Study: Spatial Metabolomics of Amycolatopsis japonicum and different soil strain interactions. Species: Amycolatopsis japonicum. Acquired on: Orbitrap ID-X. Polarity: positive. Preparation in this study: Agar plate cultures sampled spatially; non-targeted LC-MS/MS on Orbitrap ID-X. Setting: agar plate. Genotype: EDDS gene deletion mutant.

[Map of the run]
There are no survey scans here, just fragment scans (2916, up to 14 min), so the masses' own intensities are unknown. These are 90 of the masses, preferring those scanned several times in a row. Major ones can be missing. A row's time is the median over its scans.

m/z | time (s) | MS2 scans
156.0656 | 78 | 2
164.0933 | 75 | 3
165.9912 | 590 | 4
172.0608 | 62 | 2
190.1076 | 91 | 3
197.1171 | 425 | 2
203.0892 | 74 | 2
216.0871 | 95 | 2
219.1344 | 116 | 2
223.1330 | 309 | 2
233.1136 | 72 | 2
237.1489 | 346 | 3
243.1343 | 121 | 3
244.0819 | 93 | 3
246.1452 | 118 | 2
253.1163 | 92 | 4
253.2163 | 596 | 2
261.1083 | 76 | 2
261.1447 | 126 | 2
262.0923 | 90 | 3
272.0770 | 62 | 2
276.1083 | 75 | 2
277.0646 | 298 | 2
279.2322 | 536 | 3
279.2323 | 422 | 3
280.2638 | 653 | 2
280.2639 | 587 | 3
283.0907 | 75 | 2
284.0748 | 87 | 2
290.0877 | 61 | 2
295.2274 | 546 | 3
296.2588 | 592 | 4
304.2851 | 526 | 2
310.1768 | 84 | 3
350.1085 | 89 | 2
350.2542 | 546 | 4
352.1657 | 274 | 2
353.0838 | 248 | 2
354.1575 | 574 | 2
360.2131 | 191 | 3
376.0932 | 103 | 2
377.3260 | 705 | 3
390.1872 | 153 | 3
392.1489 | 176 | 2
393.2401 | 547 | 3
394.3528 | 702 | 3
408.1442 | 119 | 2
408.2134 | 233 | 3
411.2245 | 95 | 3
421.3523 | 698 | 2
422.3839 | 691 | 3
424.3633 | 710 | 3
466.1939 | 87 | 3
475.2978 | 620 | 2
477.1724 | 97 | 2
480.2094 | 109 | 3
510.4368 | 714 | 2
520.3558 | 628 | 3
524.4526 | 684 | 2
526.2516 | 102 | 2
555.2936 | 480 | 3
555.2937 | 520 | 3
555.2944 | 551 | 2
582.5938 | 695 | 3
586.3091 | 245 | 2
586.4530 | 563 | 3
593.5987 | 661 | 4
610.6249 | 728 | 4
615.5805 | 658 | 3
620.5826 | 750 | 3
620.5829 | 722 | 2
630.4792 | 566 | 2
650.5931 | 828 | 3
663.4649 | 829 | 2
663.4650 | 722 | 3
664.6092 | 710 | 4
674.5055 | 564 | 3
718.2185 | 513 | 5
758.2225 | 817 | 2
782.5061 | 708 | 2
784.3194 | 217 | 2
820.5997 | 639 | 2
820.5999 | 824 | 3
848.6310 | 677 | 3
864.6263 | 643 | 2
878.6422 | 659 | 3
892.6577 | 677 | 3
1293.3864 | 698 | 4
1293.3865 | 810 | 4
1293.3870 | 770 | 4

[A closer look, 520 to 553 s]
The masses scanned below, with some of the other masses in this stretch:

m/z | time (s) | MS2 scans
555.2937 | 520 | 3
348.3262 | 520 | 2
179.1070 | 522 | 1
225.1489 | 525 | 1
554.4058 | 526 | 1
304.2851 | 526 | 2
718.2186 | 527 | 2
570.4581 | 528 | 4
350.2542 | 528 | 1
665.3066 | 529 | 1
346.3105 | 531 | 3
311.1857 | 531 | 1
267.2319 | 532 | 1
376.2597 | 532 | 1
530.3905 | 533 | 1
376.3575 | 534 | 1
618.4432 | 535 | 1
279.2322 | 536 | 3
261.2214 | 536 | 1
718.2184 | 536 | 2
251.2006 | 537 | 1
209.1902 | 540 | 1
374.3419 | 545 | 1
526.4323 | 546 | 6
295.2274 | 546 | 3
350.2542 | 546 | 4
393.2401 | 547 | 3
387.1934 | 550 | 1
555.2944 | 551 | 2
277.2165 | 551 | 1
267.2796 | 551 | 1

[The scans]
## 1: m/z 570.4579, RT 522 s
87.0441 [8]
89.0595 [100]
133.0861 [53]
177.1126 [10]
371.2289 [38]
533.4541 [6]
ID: C29H64NO9+; most likely C29H60O9 as [M+NH4]+. No structure assigned. Class: Organooxygen compounds.
Ranked candidates for C29H60O9 [M+NH4]+: 26% CCCCCCCCCCCC(C)OCCOCCOCCOCCOCCOCCOCCOCCO; 14% CCCCCCCCCCCCCOCCOCCOCCOCCOCCOCCOCCOCCO; 4% CCCCCCCCCCC(CC)OCCOCCOCCOCCOCCOCCOCCOCCO (in silico); 3% CCCCCCC(CCCCCC)OCCOCCOCCOCCOCCOCCOCCOCCO (in silico); 53% not listed
Peak formulas, by exact mass: m/z 87.0441 C4H7O2+; m/z 89.0595 C4H9O2+; m/z 133.0861 C6H13O3+; m/z 177.1126 C8H17O4+

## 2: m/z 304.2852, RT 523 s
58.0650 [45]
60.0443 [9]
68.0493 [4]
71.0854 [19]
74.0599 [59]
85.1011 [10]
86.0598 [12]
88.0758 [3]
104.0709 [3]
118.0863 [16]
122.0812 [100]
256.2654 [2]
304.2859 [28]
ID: Composition C17H38NO3+; not identified further.
Peak formulas, by exact mass: m/z 58.0650 C3H8N+; m/z 60.0443 C2H6NO+; m/z 71.0854 C5H11+; m/z 74.0599 C3H8NO+; m/z 85.1011 C6H13+; m/z 86.0598 C4H8NO+; m/z 118.0863 C5H12NO2+ (C12H26O lost); m/z 122.0812 C4H12NO3+ (C13H26 lost); m/z 304.2859 C17H38NO3+ precursor

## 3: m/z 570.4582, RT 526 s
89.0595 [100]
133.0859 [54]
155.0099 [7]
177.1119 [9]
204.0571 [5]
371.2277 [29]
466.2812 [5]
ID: C29H64NO9+; most likely C29H60O9 as [M+NH4]+. No structure assigned. Class: Organooxygen compounds.
Ranked candidates for C29H60O9 [M+NH4]+: 26% CCCCCCCCCCCC(C)OCCOCCOCCOCCOCCOCCOCCOCCO; 14% CCCCCCCCCCCCCOCCOCCOCCOCCOCCOCCOCCOCCO; 4% CCCCCCCCCCC(CC)OCCOCCOCCOCCOCCOCCOCCOCCO (in silico); 3% CCCCCCC(CCCCCC)OCCOCCOCCOCCOCCOCCOCCOCCO (in silico); 53% not listed
Peak formulas, by exact mass: m/z 89.0595 C4H9O2+; m/z 133.0859 C6H13O3+; m/z 177.1119 C8H17O4+; m/z 371.2277 C16H35O9+ (C13H29N lost)

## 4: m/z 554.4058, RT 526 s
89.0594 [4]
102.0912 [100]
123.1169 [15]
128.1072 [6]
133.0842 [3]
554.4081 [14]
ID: Tentative formulas, best first: C31H56NO7+, score 0.88. If C31H56NO7+: assigned product ions: 128.1072 C7H14NO+, 123.1169 C9H15+, 102.0912 C5H12NO+.

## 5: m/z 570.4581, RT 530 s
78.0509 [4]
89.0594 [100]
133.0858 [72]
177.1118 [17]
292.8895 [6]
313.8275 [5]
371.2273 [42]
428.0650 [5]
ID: C29H64NO9+; most likely C29H60O9 as [M+NH4]+. No structure assigned. Class: Organooxygen compounds.
Ranked candidates for C29H60O9 [M+NH4]+: 26% CCCCCCCCCCCC(C)OCCOCCOCCOCCOCCOCCOCCOCCO; 14% CCCCCCCCCCCCCOCCOCCOCCOCCOCCOCCOCCOCCO; 4% CCCCCCCCCCC(CC)OCCOCCOCCOCCOCCOCCOCCOCCO (in silico); 3% CCCCCCC(CCCCCC)OCCOCCOCCOCCOCCOCCOCCOCCO (in silico); 53% not listed
Peak formulas, by exact mass: m/z 89.0594 C4H9O2+; m/z 133.0858 C6H13O3+; m/z 177.1118 C8H17O4+; m/z 371.2273 C16H35O9+ (C13H29N lost)

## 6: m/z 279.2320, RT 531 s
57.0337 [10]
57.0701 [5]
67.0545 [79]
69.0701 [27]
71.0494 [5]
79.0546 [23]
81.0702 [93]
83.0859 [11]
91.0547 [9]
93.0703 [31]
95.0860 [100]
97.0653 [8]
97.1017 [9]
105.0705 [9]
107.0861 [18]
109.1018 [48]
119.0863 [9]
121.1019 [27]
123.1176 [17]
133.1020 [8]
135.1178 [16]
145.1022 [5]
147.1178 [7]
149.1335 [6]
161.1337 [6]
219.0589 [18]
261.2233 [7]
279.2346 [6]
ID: Composition C18H31O2+; not identified further. Class: Fatty Acyls.
Peak formulas, by exact mass: m/z 57.0337 C3H5O+; m/z 57.0701 C4H9+; m/z 67.0545 C5H7+; m/z 69.0701 C5H9+; m/z 71.0494 C4H7O+; m/z 79.0546 C6H7+; m/z 81.0702 C6H9+ (C12H22O2 lost); m/z 83.0859 C6H11+ (C12H20O2 lost); m/z 91.0547 C7H7+ (C11H24O2 lost); m/z 93.0703 C7H9+ (C11H22O2 lost); m/z 95.0860 C7H11+ (C11H20O2 lost); m/z 97.0653 C6H9O+ (C12H22O lost); m/z 97.1017 C7H13+ (C11H18O2 lost); m/z 105.0705 C8H9+ (C10H22O2 lost); m/z 107.0861 C8H11+ (C10H20O2 lost); m/z 109.1018 C8H13+ (C10H18O2 lost); m/z 119.0863 C9H11+ (C9H20O2 lost); m/z 121.1019 C9H13+ (C9H18O2 lost); m/z 123.1176 C9H15+ (C9H16O2 lost); m/z 133.1020 C10H13+ (C8H18O2 lost); m/z 279.2346 C18H31O2+ precursor

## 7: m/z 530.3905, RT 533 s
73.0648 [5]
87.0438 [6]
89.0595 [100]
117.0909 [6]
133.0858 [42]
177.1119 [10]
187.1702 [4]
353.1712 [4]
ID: C25H56NO10+; most likely C25H52O10 as [M+NH4]+. No structure assigned. Class: Glycerolipids.
Ranked candidates for C25H52O10 [M+NH4]+: 6% CCCCCCCCOCC(O)COCCOCCOCCOCCOCCOCCOCCO (in silico); 4% CCCCC(CC)COCC(O)COCCOCCOCCOCCOCCOCCOCCO (in silico); 90% not listed
Peak formulas, by exact mass: m/z 73.0648 C4H9O+; m/z 87.0438 C4H7O2+; m/z 89.0595 C4H9O2+; m/z 117.0909 C6H13O2+; m/z 133.0858 C6H13O3+; m/z 177.1119 C8H17O4+

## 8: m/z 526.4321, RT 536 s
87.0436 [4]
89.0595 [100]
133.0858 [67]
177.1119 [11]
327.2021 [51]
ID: C27H60NO8+; most likely C27H56O8 as [M+NH4]+. No structure assigned. Class: Organooxygen compounds.
Ranked candidates for C27H56O8 [M+NH4]+: 19% CCCCCCCCCCCCCOCCOCCOCCOCCOCCOCCOCCO; 10% CCCCCCCCCCCC(C)OCCOCCOCCOCCOCCOCCOCCO (in silico); 71% not listed
Peak formulas, by exact mass: m/z 327.2021 C14H31O8+ (C13H29N lost)

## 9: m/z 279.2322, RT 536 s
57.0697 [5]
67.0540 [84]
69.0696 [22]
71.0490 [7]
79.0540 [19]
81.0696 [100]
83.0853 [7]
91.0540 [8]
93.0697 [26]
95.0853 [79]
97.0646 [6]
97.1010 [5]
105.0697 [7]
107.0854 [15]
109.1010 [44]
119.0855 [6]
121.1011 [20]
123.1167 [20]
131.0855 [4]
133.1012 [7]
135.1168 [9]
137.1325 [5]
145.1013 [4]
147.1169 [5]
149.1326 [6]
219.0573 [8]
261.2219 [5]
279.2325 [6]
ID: Composition C18H31O2+; not identified further. Class: Fatty Acyls.
Peak formulas, by exact mass: m/z 57.0697 C4H9+; m/z 67.0540 C5H7+; m/z 69.0696 C5H9+; m/z 71.0490 C4H7O+; m/z 79.0540 C6H7+; m/z 81.0696 C6H9+ (C12H22O2 lost); m/z 83.0853 C6H11+ (C12H20O2 lost); m/z 91.0540 C7H7+ (C11H24O2 lost); m/z 93.0697 C7H9+ (C11H22O2 lost); m/z 95.0853 C7H11+ (C11H20O2 lost); m/z 97.0646 C6H9O+ (C12H22O lost); m/z 97.1010 C7H13+ (C11H18O2 lost); m/z 105.0697 C8H9+ (C10H22O2 lost); m/z 107.0854 C8H11+ (C10H20O2 lost); m/z 109.1010 C8H13+ (C10H18O2 lost); m/z 119.0855 C9H11+ (C9H20O2 lost); m/z 121.1011 C9H13+ (C9H18O2 lost); m/z 123.1167 C9H15+ (C9H16O2 lost); m/z 131.0855 C10H11+; m/z 133.1012 C10H13+ (C8H18O2 lost); m/z 135.1168 C10H15+ (C8H16O2 lost); m/z 137.1325 C10H17+ (C8H14O2 lost); m/z 147.1169 C11H15+ (C7H16O2 lost); m/z 149.1326 C11H17+ (C7H14O2 lost); m/z 261.2219 C18H29O+ (H2O lost); m/z 279.2325 C18H31O2+ precursor

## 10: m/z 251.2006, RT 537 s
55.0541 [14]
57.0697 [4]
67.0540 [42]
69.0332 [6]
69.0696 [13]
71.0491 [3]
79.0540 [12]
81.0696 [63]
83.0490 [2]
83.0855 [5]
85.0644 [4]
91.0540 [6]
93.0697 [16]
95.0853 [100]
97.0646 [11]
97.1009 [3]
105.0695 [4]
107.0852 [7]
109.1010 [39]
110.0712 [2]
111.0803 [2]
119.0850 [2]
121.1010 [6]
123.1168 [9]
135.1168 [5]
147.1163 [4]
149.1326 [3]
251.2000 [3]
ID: Composition C16H27O2+; not identified further. Class: Fatty Acyls.
Peak formulas, by exact mass: m/z 55.0541 C4H7+ (C12H20O2 lost); m/z 57.0697 C4H9+ (C12H18O2 lost); m/z 67.0540 C5H7+ (C11H20O2 lost); m/z 69.0332 C4H5O+ (C12H22O lost); m/z 69.0696 C5H9+ (C11H18O2 lost); m/z 79.0540 C6H7+ (C10H20O2 lost); m/z 81.0696 C6H9+ (C10H18O2 lost); m/z 83.0855 C6H11+ (C10H16O2 lost); m/z 91.0540 C7H7+ (C9H20O2 lost); m/z 93.0697 C7H9+ (C9H18O2 lost); m/z 95.0853 C7H11+ (C9H16O2 lost); m/z 97.0646 C6H9O+ (C10H18O lost); m/z 107.0852 C8H11+ (C8H16O2 lost); m/z 109.1010 C8H13+ (C8H14O2 lost); m/z 121.1010 C9H13+ (C7H14O2 lost); m/z 123.1168 C9H15+ (C7H12O2 lost); m/z 135.1168 C10H15+ (C6H12O2 lost); m/z 251.2000 C16H27O2+ precursor

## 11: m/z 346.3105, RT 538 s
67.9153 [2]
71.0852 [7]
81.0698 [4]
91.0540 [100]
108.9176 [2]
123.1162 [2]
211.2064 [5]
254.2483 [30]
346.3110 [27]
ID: C23H40NO+; most likely C23H40NO as [M]+. No structure assigned. Class: Benzene and substituted derivatives.
Ranked candidates for C23H40NO [M]+: 6% CC(=O)CCCCCCCCCCCC[N+](C)(C)Cc1ccccc1; 4% CCCCCCCCCCCC(=O)CC[N+](C)(C)Cc1ccccc1 (in silico); 3% CCCCCCCCC(=O)CCCCC[N+](C)(C)Cc1ccccc1 (in silico); 87% not listed
Peak formulas, by exact mass: m/z 71.0852 C5H11+; m/z 91.0540 C7H7+; m/z 211.2064 C14H27O+ (C9H13N lost); m/z 254.2483 C16H32NO+ (C7H8 lost); m/z 346.3110 C23H40NO+ precursor

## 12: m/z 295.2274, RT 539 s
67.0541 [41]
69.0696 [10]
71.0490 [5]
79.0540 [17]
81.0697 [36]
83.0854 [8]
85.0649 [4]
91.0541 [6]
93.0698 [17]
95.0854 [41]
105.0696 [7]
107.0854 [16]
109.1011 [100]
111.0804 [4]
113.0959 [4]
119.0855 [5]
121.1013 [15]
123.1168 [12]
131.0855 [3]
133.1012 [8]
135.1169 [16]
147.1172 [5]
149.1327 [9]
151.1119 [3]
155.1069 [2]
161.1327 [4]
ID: Composition C18H31O3+; not identified further.
Peak formulas, by exact mass: m/z 67.0541 C5H7+; m/z 69.0696 C5H9+; m/z 71.0490 C4H7O+; m/z 79.0540 C6H7+; m/z 81.0697 C6H9+; m/z 83.0854 C6H11+; m/z 91.0541 C7H7+; m/z 93.0698 C7H9+; m/z 95.0854 C7H11+; m/z 105.0696 C8H9+ (C10H22O3 lost); m/z 107.0854 C8H11+ (C10H20O3 lost); m/z 109.1011 C8H13+ (C10H18O3 lost); m/z 119.0855 C9H11+ (C9H20O3 lost); m/z 121.1013 C9H13+ (C9H18O3 lost); m/z 123.1168 C9H15+ (C9H16O3 lost); m/z 133.1012 C10H13+ (C8H18O3 lost); m/z 135.1169 C10H15+ (C8H16O3 lost); m/z 147.1172 C11H15+ (C7H16O3 lost); m/z 149.1327 C11H17+ (C7H14O3 lost); m/z 161.1327 C12H17+ (C6H14O3 lost)

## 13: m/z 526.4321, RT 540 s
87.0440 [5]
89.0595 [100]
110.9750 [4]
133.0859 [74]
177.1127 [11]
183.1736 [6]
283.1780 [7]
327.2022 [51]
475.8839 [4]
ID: C27H60NO8+; most likely C27H56O8 as [M+NH4]+. No structure assigned. Class: Organooxygen compounds.
Ranked candidates for C27H56O8 [M+NH4]+: 19% CCCCCCCCCCCCCOCCOCCOCCOCCOCCOCCOCCO; 10% CCCCCCCCCCCC(C)OCCOCCOCCOCCOCCOCCOCCO (in silico); 71% not listed
Peak formulas, by exact mass: m/z 87.0440 C4H7O2+; m/z 183.1736 C12H23O+; m/z 327.2022 C14H31O8+ (C13H29N lost)

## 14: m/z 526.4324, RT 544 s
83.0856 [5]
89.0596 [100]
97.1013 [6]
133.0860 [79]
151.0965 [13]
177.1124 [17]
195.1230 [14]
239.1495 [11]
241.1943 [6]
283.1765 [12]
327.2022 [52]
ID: C27H60NO8+; most likely C27H56O8 as [M+NH4]+. No structure assigned. Class: Organooxygen compounds.
Ranked candidates for C27H56O8 [M+NH4]+: 19% CCCCCCCCCCCCCOCCOCCOCCOCCOCCOCCOCCO; 10% CCCCCCCCCCCC(C)OCCOCCOCCOCCOCCOCCOCCO (in silico); 71% not listed
Peak formulas, by exact mass: m/z 83.0856 C6H11+; m/z 97.1013 C7H13+; m/z 151.0965 C6H15O4+; m/z 195.1230 C8H19O5+; m/z 239.1495 C10H23O6+; m/z 241.1943 C18H25+; m/z 327.2022 C14H31O8+ (C13H29N lost)

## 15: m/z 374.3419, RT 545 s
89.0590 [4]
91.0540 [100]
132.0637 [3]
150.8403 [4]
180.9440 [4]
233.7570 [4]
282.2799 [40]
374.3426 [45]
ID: C25H44NO+; most likely C25H44NO as [M]+. No structure assigned. Class: Benzene and substituted derivatives.
Ranked candidates for C25H44NO [M]+: 16% benzyl-hexadecanoyl-dimethylazanium, CCCCCCCCCCCCCCCC(=O)[N+](C)(C)Cc1ccccc1; 14% CC(=O)CCCCCCCCCCCCCC[N+](C)(C)Cc1ccccc1 (in silico); 70% not listed
Peak formulas, by exact mass: m/z 91.0540 C7H7+; m/z 282.2799 C18H36NO+ (C7H8 lost); m/z 374.3426 C25H44NO+ precursor

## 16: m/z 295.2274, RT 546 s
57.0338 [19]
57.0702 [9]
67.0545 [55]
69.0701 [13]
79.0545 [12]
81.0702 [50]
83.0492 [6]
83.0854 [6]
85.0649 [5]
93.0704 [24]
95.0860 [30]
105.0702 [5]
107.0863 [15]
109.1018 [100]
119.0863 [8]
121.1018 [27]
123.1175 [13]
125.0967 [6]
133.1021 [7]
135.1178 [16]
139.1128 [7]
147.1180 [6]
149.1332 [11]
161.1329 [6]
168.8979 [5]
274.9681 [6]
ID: Composition C18H31O3+; not identified further.
Peak formulas, by exact mass: m/z 57.0338 C3H5O+; m/z 57.0702 C4H9+; m/z 67.0545 C5H7+; m/z 69.0701 C5H9+; m/z 79.0545 C6H7+; m/z 81.0702 C6H9+; m/z 83.0492 C5H7O+; m/z 83.0854 C6H11+; m/z 85.0649 C5H9O+; m/z 93.0704 C7H9+; m/z 95.0860 C7H11+; m/z 105.0702 C8H9+ (C10H22O3 lost); m/z 107.0863 C8H11+ (C10H20O3 lost); m/z 109.1018 C8H13+ (C10H18O3 lost); m/z 119.0863 C9H11+ (C9H20O3 lost); m/z 121.1018 C9H13+ (C9H18O3 lost); m/z 123.1175 C9H15+ (C9H16O3 lost); m/z 125.0967 C8H13O+ (C10H18O2 lost); m/z 149.1332 C11H17+ (C7H14O3 lost); m/z 161.1329 C12H17+ (C6H14O3 lost)

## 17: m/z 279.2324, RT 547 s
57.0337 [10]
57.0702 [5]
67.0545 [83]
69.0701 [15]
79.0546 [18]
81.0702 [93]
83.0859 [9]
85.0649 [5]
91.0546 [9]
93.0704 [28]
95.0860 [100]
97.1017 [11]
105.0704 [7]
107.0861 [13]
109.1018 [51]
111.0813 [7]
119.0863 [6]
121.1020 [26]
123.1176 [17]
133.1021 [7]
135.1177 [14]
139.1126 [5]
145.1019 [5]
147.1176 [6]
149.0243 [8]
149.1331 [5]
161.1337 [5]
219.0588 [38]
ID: Composition C18H31O2+; not identified further. Class: Fatty Acyls.
Peak formulas, by exact mass: m/z 57.0337 C3H5O+; m/z 57.0702 C4H9+; m/z 67.0545 C5H7+; m/z 69.0701 C5H9+; m/z 79.0546 C6H7+; m/z 81.0702 C6H9+ (C12H22O2 lost); m/z 83.0859 C6H11+ (C12H20O2 lost); m/z 85.0649 C5H9O+ (C13H22O lost); m/z 91.0546 C7H7+ (C11H24O2 lost); m/z 93.0704 C7H9+ (C11H22O2 lost); m/z 95.0860 C7H11+ (C11H20O2 lost); m/z 97.1017 C7H13+ (C11H18O2 lost); m/z 105.0704 C8H9+ (C10H22O2 lost); m/z 107.0861 C8H11+ (C10H20O2 lost); m/z 109.1018 C8H13+ (C10H18O2 lost); m/z 111.0813 C7H11O+ (C11H20O lost); m/z 119.0863 C9H11+ (C9H20O2 lost); m/z 121.1020 C9H13+ (C9H18O2 lost); m/z 123.1176 C9H15+ (C9H16O2 lost); m/z 139.1126 C9H15O+ (C9H16O lost); m/z 145.1019 C11H13+; m/z 147.1176 C11H15+ (C7H16O2 lost); m/z 149.1331 C11H17+ (C7H14O2 lost)

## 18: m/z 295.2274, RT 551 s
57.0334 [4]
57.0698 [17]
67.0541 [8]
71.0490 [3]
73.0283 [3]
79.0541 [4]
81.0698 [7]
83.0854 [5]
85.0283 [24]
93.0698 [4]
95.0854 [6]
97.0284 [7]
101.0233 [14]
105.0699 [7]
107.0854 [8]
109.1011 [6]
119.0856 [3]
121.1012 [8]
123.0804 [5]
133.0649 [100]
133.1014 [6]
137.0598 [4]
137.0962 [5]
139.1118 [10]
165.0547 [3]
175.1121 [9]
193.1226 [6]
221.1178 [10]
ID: Composition C18H31O3+; not identified further.
Peak formulas, by exact mass: m/z 57.0334 C3H5O+; m/z 57.0698 C4H9+; m/z 67.0541 C5H7+; m/z 81.0698 C6H9+; m/z 83.0854 C6H11+; m/z 85.0283 C4H5O2+; m/z 93.0698 C7H9+; m/z 95.0854 C7H11+; m/z 97.0284 C5H5O2+ (C13H26O lost); m/z 101.0233 C4H5O3+ (C14H26 lost); m/z 105.0699 C8H9+ (C10H22O3 lost); m/z 107.0854 C8H11+ (C10H20O3 lost); m/z 109.1011 C8H13+ (C10H18O3 lost); m/z 121.1012 C9H13+ (C9H18O3 lost); m/z 123.0804 C8H11O+ (C10H20O2 lost); m/z 133.0649 C9H9O+; m/z 133.1014 C10H13+ (C8H18O3 lost); m/z 137.0962 C9H13O+ (C9H18O2 lost); m/z 139.1118 C9H15O+ (C9H16O2 lost); m/z 193.1226 C12H17O2+ (C6H14O lost)

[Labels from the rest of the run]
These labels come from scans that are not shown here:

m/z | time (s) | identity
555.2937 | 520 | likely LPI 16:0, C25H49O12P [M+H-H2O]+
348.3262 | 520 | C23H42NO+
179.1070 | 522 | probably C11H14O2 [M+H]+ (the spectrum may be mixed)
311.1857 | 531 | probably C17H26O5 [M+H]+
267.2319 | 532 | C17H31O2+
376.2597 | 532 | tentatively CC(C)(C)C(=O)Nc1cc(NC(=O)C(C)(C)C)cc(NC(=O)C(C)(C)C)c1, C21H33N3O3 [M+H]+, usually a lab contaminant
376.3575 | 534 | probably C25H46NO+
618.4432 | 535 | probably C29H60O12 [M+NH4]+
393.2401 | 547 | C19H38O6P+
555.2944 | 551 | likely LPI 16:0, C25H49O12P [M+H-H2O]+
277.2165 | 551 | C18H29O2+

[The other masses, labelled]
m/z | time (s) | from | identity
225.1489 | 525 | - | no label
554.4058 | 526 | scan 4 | no label
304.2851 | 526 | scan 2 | C17H38NO3+
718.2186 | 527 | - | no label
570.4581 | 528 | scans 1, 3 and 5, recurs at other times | probably C29H60O9 [M+NH4]+ (perhaps background, or a peak's tail)
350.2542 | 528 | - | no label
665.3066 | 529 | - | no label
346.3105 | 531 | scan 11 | probably C23H40NO [M]+
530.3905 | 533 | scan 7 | probably C25H52O10 [M+NH4]+
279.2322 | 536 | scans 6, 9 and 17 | C18H31O2+
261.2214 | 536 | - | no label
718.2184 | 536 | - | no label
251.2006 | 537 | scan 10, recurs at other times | C16H27O2+ (perhaps background, or a peak's tail)
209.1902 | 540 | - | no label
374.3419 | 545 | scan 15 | probably C25H44NO [M]+
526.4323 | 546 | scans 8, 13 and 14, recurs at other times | probably C27H56O8 [M+NH4]+ (perhaps background, or a peak's tail)
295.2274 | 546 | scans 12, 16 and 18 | C18H31O3+
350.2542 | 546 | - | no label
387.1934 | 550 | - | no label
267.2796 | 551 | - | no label